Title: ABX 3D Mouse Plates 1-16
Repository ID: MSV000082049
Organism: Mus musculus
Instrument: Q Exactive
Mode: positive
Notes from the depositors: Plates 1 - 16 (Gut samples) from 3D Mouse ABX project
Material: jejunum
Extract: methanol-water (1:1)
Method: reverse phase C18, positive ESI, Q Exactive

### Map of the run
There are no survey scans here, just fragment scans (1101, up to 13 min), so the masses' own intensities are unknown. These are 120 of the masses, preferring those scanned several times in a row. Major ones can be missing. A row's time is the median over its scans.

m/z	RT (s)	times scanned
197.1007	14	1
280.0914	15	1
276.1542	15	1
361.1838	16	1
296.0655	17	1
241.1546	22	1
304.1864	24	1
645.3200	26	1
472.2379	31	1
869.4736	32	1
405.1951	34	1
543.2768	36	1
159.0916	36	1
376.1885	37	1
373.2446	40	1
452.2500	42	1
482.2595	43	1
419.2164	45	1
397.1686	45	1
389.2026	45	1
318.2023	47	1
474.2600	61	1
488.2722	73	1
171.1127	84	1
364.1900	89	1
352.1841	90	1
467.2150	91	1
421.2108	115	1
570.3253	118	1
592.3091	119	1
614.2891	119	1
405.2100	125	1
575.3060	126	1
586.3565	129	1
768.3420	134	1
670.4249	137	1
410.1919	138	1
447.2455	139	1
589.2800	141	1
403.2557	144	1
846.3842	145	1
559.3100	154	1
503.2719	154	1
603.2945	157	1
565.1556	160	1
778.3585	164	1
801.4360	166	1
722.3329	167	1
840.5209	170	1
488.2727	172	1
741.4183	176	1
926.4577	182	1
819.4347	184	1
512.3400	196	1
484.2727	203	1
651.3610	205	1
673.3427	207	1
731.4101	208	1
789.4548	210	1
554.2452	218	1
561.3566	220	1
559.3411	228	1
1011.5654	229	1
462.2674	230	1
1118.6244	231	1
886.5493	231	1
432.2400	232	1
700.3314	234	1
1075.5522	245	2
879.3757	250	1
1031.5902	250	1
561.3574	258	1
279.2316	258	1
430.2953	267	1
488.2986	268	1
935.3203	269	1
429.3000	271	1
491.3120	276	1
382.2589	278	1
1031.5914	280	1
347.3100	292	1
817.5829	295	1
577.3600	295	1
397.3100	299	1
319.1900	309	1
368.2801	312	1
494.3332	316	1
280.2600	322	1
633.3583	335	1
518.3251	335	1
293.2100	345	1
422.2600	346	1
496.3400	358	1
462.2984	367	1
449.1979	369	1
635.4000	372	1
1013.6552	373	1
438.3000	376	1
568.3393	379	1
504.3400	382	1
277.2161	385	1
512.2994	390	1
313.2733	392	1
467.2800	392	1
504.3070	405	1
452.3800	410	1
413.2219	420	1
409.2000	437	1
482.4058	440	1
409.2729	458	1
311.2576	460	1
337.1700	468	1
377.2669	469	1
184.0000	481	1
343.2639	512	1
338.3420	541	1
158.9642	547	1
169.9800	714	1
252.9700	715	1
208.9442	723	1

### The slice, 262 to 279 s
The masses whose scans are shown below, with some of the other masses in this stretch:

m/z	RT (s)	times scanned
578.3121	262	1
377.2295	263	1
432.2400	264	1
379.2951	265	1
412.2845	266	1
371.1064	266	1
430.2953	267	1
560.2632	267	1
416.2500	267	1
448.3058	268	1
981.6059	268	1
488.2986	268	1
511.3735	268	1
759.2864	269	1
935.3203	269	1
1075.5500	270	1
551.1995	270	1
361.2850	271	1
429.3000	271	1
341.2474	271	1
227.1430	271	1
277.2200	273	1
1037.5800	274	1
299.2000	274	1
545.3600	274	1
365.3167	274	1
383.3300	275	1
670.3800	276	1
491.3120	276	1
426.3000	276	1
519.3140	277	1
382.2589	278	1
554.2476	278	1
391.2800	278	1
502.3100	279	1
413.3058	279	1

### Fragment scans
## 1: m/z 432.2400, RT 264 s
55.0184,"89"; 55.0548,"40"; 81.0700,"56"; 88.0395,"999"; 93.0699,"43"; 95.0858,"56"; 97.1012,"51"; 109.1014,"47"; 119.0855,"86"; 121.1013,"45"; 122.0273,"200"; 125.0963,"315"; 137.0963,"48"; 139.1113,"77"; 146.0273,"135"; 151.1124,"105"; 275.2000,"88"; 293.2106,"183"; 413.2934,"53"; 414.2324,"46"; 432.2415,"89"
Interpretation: Ion formula probably C21H38NO6S+. (p = 0.74).
Annotated peaks: 55.0184 = C3H3O+ | 55.0548 = C4H7+ | 81.0700 = C6H9+ | 88.0395 = C3H6NO2+ | 93.0699 = C7H9+ | 95.0858 = C7H11+ | 97.1012 = C7H13+ | 109.1014 = C8H13+ | 119.0855 = C9H11+ | 121.1013 = C9H13+ | 122.0273 = C3H8NO2S+ | 125.0963 = C8H13O+ | 137.0963 = C9H13O+ | 139.1113 = C9H15O+ | 146.0273 = C5H8NO2S+ | 151.1124 = C10H15O+ | 275.2000 = C18H27O2+ | 293.2106 = C18H29O3+ | 414.2324 = C21H36NO5S+ loss of H2O | 432.2415 = C21H38NO6S+ precursor

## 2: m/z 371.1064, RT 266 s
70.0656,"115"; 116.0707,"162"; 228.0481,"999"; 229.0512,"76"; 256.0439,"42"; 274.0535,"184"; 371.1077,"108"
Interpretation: Composition C19H19N2O4S+; not identified further. (p = 0.97). Class: Carboxylic acids and derivatives.
Annotated peaks: 70.0656 = C4H8N+ | 116.0707 = C5H10NO2+ | 228.0481 = C13H10NOS+ | 256.0439 = C14H10NO2S+ | 274.0535 = C14H12NO3S+ loss of C5H7NO | 371.1077 = C19H19N2O4S+ precursor

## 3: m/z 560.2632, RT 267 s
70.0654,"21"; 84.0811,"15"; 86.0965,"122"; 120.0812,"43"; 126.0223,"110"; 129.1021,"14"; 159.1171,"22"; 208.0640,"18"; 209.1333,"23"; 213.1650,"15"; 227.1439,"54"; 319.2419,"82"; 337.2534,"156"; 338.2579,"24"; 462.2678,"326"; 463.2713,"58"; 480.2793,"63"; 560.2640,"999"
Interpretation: Small ions: 159.1171 C12H15+, 120.0812 C8H10N+, 86.0965 C5H12N+, 70.0654 C4H8N+. Candidate ion formulas, none certain: C28H43NNaO7S+, score 0.11. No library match.

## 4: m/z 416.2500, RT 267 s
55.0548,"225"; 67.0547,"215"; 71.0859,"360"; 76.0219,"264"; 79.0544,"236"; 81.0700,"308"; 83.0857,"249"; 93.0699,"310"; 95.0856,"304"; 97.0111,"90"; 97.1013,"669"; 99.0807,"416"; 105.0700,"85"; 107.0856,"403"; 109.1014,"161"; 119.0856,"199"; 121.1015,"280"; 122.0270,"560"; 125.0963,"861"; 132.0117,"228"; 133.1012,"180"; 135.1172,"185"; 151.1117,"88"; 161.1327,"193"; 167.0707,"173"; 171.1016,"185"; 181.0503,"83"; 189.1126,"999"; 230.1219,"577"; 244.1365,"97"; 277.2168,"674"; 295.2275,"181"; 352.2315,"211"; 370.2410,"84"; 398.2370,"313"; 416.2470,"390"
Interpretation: Small ions: 161.1327 C12H17+, 135.1172 C10H15+, 133.1012 C10H13+, 125.0963 C8H13O+, 121.1015 C9H13+, 119.0856 C9H11+, 109.1014 C8H13+, 107.0856 C8H11+, 105.0700 C8H9+, 99.0807 C6H11O+, 97.1013 C7H13+, 95.0856 C7H11+, 93.0699 C7H9+, 83.0857 C6H11+, 81.0700 C6H9+, 79.0544 C6H7+, 71.0859 C5H11+, 67.0547 C5H7+, 55.0548 C4H7+. No formula scored well. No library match.

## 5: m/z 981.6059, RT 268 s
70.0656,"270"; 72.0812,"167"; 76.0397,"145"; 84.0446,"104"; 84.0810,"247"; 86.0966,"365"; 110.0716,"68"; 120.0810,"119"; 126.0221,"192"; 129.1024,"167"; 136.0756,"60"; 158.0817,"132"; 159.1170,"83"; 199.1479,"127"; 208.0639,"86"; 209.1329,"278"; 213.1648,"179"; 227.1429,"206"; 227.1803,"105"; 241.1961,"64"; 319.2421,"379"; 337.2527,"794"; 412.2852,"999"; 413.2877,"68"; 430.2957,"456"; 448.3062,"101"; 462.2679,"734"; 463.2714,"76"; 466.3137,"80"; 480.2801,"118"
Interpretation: Small ions: 159.1170 C12H15+, 158.0817 C7H12NO3+, 120.0810 C8H10N+, 110.0716 C5H8N3+, 86.0966 C5H12N+, 84.0810 C5H10N+, 84.0446 C4H6NO+, 76.0397 C2H6NO2+, 72.0812 C4H10N+, 70.0656 C4H8N+. No formula scored well. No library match.

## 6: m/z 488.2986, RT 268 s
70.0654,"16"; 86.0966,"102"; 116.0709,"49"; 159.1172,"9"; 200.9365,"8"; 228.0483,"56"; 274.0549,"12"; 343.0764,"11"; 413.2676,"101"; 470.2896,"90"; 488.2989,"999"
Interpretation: [M+Na]+ of C26H43NO6; probably glycocholic acid, CC(CCC(=O)NCC(=O)O)C1CCC2C3C(O)CC4CC(O)CCC4(C)C3CC(O)C12C or a near isomer. (p = 0.78). Class: Steroids and steroid derivatives.
Annotated peaks: 70.0654 = C4H8N+ | 86.0966 = C5H12N+ | 116.0709 = C5H10NO2+ | 159.1172 = C12H15+ | 228.0483 = C7H11NNaO6+ | 413.2676 = C24H38NaO4+ loss of C2H5NO2 | 470.2896 = C26H41NNaO5+ loss of H2O | 488.2989 = C26H43NNaO6+ precursor

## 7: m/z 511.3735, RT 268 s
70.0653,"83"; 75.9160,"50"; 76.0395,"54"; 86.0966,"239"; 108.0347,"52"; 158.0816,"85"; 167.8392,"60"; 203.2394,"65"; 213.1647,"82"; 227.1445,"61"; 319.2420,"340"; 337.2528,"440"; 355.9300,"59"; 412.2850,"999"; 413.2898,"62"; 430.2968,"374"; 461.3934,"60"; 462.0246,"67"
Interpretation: Small ions: 158.0816 C7H12NO3+, 86.0966 C5H12N+, 76.0395 C2H6NO2+, 70.0653 C4H8N+. No formula scored well. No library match.

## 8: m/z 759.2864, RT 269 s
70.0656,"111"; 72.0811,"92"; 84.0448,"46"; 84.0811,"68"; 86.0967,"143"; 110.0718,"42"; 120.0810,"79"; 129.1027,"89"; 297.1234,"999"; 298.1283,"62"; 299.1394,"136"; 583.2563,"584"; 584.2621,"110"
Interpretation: Ion formula probably C39H43N4O12+. (p = 0.75). Class: Tetrapyrroles and derivatives.
Annotated peaks: 70.0656 = C4H8N+ | 72.0811 = C4H10N+ | 84.0448 = C4H6NO+ | 84.0811 = C5H10N+ | 86.0967 = C5H12N+ | 110.0718 = C5H8N3+ | 120.0810 = C8H10N+ | 297.1234 = C17H17N2O3+ | 299.1394 = C17H19N2O3+ | 583.2563 = C33H35N4O6+

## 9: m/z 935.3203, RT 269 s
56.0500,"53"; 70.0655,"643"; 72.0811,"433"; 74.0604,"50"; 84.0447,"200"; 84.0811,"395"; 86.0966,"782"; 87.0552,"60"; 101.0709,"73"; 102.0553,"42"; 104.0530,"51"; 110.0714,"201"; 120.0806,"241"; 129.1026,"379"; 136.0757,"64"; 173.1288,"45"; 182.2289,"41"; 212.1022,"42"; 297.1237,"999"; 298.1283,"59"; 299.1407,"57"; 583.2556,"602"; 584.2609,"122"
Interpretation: Small ions: 120.0806 C8H10N+, 110.0714 C5H8N3+, 101.0709 C4H9N2O+, 87.0552 C3H7N2O+, 86.0966 C5H12N+, 84.0811 C5H10N+, 84.0447 C4H6NO+, 72.0811 C4H10N+, 70.0655 C4H8N+, 56.0500 C3H6N+. No formula scored well. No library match.

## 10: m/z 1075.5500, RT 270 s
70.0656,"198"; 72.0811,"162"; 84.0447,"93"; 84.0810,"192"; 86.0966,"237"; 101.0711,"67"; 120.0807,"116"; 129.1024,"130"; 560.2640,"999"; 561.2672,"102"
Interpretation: Small ions: 120.0807 C8H10N+, 101.0711 C4H9N2O+, 86.0966 C5H12N+, 84.0810 C5H10N+, 84.0447 C4H6NO+, 72.0811 C4H10N+, 70.0656 C4H8N+. No formula scored well. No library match.

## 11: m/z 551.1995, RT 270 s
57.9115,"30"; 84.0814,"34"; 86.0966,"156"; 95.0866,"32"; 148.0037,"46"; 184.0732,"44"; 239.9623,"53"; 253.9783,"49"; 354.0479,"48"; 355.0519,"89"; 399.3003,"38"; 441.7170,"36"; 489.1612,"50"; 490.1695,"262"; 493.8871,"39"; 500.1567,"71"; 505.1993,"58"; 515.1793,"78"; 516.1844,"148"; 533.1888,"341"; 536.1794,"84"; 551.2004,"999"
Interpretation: Mass differences fit H2O to 533.1888, 2 H2O to 515.1793. Small ions: 86.0966 C5H12N+, 84.0814 C5H10N+. Candidate ion formulas, none certain: C24H31N4O11+, score 0.08. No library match.

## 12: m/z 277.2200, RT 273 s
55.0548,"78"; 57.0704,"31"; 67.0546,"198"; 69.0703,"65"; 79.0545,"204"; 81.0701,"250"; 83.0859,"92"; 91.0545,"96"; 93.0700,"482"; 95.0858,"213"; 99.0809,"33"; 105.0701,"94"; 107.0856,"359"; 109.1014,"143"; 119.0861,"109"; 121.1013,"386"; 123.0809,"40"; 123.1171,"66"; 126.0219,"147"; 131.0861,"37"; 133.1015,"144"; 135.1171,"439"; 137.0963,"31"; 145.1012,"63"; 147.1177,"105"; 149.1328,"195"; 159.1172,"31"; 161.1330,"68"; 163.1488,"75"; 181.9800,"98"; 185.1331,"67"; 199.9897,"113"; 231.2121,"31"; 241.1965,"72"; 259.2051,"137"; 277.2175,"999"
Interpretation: Small ions: 69.0703 C5H9+, 67.0546 C5H7+, 57.0704 C4H9+, 55.0548 C4H7+. Candidate ion formulas, none certain: C15H33O2S+, score 0.10. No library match.

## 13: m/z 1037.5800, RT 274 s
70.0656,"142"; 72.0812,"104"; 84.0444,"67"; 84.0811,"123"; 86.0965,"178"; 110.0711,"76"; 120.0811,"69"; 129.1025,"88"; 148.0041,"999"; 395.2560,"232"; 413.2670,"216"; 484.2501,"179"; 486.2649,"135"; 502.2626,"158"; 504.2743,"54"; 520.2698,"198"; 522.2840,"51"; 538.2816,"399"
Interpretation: Small ions: 120.0811 C8H10N+, 110.0711 C5H8N3+, 86.0965 C5H12N+, 84.0811 C5H10N+, 84.0444 C4H6NO+, 72.0812 C4H10N+, 70.0656 C4H8N+. No formula scored well. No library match.

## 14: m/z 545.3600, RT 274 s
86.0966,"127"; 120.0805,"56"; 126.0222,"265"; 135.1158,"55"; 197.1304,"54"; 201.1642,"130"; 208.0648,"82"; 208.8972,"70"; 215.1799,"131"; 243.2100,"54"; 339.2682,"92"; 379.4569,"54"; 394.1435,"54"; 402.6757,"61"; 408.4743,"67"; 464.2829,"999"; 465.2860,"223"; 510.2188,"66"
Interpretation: Tentatively CCOC1CCC2(C)C(C1)CC(O)C1C2CCC2(C)C(C(C)CCC(=O)NCCS(=O)(=O)O)CCC12 or a related isomer (C28H49NO6S, [M+NH4]+). (p = 0.50).
Structure candidates for C28H49NO6S [M+NH4]+, most likely first: CCOC1CCC2(C)C(C1)CC(O)C1C2CCC2(C)C(C(C)CCC(=O)NCCS(=O)(=O)O)CCC12 0.38 | CCOC1CC2CC(O)CCC2(C)C2CCC3(C)C(C(C)CCC(=O)NCCS(=O)(=O)O)CCC3C12 0.25 | COC1CCC2(C)C(C1)CC(OC)C1C2CCC2(C)C(C(C)CCC(=O)NCCS(=O)(=O)O)CCC12 0.08 | none of these 0.29
Annotated peaks: 86.0966 = C5H12N+ | 120.0805 = C8H10N+ | 126.0222 = C2H8NO3S+ | 201.1642 = C15H21+ | 208.0648 = C7H14NO4S+ | 215.1799 = C16H23+ | 243.2100 = C18H27+ | 464.2829 = C26H42NO4S+

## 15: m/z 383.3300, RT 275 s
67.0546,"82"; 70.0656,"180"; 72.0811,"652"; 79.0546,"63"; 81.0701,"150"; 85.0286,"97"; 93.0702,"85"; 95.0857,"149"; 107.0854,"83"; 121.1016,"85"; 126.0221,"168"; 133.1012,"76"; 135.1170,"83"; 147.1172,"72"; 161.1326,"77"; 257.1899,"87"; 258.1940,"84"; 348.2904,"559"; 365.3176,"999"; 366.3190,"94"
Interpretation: Small ions: 161.1326 C12H17+, 147.1172 C11H15+, 135.1170 C10H15+, 133.1012 C10H13+, 121.1016 C9H13+, 107.0854 C8H11+, 95.0857 C7H11+, 93.0702 C7H9+, 85.0286 C4H5O2+, 81.0701 C6H9+, 79.0546 C6H7+, 72.0811 C4H10N+, 70.0656 C4H8N+, 67.0546 C5H7+. No formula scored well. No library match.

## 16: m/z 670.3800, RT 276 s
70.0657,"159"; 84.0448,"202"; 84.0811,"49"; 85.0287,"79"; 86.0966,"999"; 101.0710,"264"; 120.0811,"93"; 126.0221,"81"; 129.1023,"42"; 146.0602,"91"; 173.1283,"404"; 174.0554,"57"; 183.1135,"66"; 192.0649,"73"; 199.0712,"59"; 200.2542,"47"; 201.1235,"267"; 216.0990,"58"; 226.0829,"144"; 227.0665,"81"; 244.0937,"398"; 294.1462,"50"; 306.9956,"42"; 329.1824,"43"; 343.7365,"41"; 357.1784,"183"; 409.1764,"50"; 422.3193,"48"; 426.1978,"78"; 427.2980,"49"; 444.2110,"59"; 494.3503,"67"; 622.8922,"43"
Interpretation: C34H56NO12+; most likely C34H55NO12 as [M+H]+. No structure assigned. This scan alone may not settle the call. (p = 0.85).
Structure candidates for C34H55NO12 [M+H]+, most likely first: C[N+](C)(C)CC(CC(=O)[O-])OC(=O)CCCCCCCCCCCCCCc1cc(O)cc(OC2OC(C(=O)O)C(O)C(O)C2O)c1 (in silico) 0.18 | none of these 0.82
Annotated peaks: 70.0657 = C4H8N+ | 84.0448 = C4H6NO+ | 84.0811 = C5H10N+ | 85.0287 = C4H5O2+ | 86.0966 = C5H12N+ | 120.0811 = C8H10N+ | 146.0602 = C9H8NO+ | 174.0554 = C10H8NO2+ | 192.0649 = C10H10NO3+ | 244.0937 = C11H16O6+• | 329.1824 = C13H29O9+ | 357.1784 = C17H27NO7+• | 426.1978 = C17H32NO11+ | 494.3503 = C28H48NO6+

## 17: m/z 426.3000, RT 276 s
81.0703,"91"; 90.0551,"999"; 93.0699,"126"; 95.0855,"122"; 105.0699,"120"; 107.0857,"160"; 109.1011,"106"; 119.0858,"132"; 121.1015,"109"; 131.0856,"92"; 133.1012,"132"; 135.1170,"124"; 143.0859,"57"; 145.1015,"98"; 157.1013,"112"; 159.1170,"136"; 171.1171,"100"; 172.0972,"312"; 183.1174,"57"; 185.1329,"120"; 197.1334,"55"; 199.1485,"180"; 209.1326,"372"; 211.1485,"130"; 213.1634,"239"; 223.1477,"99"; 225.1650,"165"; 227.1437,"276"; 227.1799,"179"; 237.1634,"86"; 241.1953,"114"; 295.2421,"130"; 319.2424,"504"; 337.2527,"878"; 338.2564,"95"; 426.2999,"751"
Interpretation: Composition C27H40NO3+; not identified further. (p = 0.98). Class: Steroids and steroid derivatives.
Annotated peaks: 81.0703 = C6H9+ | 90.0551 = C3H8NO2+ | 93.0699 = C7H9+ | 95.0855 = C7H11+ | 105.0699 = C8H9+ | 107.0857 = C8H11+ | 109.1011 = C8H13+ | 119.0858 = C9H11+ | 121.1015 = C9H13+ | 131.0856 = C10H11+ | 133.1012 = C10H13+ | 135.1170 = C10H15+ | 143.0859 = C11H11+ | 145.1015 = C11H13+ | 157.1013 = C12H13+ | 159.1170 = C12H15+ | 171.1171 = C13H15+ | 172.0972 = C8H14NO3+ | 183.1174 = C14H15+ | 185.1329 = C14H17+ | 197.1334 = C15H17+ | 199.1485 = C15H19+ | 209.1326 = C16H17+ | 211.1485 = C16H19+ | 213.1634 = C16H21+ | 223.1477 = C17H19+ | 225.1650 = C17H21+ | 227.1437 = C16H19O+ | 227.1799 = C17H23+ | 237.1634 = C18H21+ | 241.1953 = C18H25+ | 295.2421 = C22H31+ | 319.2424 = C24H31+ | 337.2527 = C24H33O+ loss of C3H7NO2 | 426.2999 = C27H40NO3+ precursor

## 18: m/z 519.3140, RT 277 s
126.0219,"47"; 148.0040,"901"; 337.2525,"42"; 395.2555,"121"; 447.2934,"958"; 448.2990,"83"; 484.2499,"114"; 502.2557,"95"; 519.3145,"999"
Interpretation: Ion formula probably C24H48NaO10+. This scan alone may not settle the call.

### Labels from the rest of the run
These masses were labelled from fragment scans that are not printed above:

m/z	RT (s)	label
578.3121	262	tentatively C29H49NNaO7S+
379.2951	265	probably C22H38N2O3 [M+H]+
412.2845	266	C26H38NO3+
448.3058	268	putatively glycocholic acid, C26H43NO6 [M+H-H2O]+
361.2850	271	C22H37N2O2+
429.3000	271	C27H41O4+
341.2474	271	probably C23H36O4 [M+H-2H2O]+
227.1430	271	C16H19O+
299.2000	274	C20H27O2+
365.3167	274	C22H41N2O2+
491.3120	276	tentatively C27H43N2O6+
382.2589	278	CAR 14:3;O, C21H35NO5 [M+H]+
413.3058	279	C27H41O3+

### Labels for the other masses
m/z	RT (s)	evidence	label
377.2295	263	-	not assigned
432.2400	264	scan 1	tentatively C21H38NO6S+
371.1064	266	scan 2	C19H19N2O4S+
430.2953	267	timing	probably [M+H-2H2O]+ of the molecule that gives 448.3058 (putatively glycocholic acid)
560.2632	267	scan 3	not assigned
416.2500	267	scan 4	not assigned
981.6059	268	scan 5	not assigned
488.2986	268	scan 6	likely glycocholic acid or an isomer, C26H43NO6 [M+Na]+
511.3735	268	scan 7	not assigned
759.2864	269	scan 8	tentatively C39H43N4O12+
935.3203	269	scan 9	not assigned
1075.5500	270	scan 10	not assigned
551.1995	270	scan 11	not assigned
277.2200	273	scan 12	not assigned
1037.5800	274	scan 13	not assigned
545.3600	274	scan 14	tentatively CCOC1CCC2(C)C(C1)CC(O)C1C2CCC2(C)C(C(C)CCC(=O)NCCS(=O)(=O)O)CCC12 or an isomer, C28H49NO6S [M+NH4]+
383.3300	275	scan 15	not assigned
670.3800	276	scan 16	probably C34H55NO12 [M+H]+
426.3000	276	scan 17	C27H40NO3+
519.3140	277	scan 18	tentatively C24H48NaO10+
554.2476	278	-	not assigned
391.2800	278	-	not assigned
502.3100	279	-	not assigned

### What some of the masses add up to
- At 268 s, 2 masses probably come from one molecule, putatively glycocholic acid (C26H43NO6): 448.3058 [M+H-H2O]+ and 430.2953 [M+H-2H2O]+.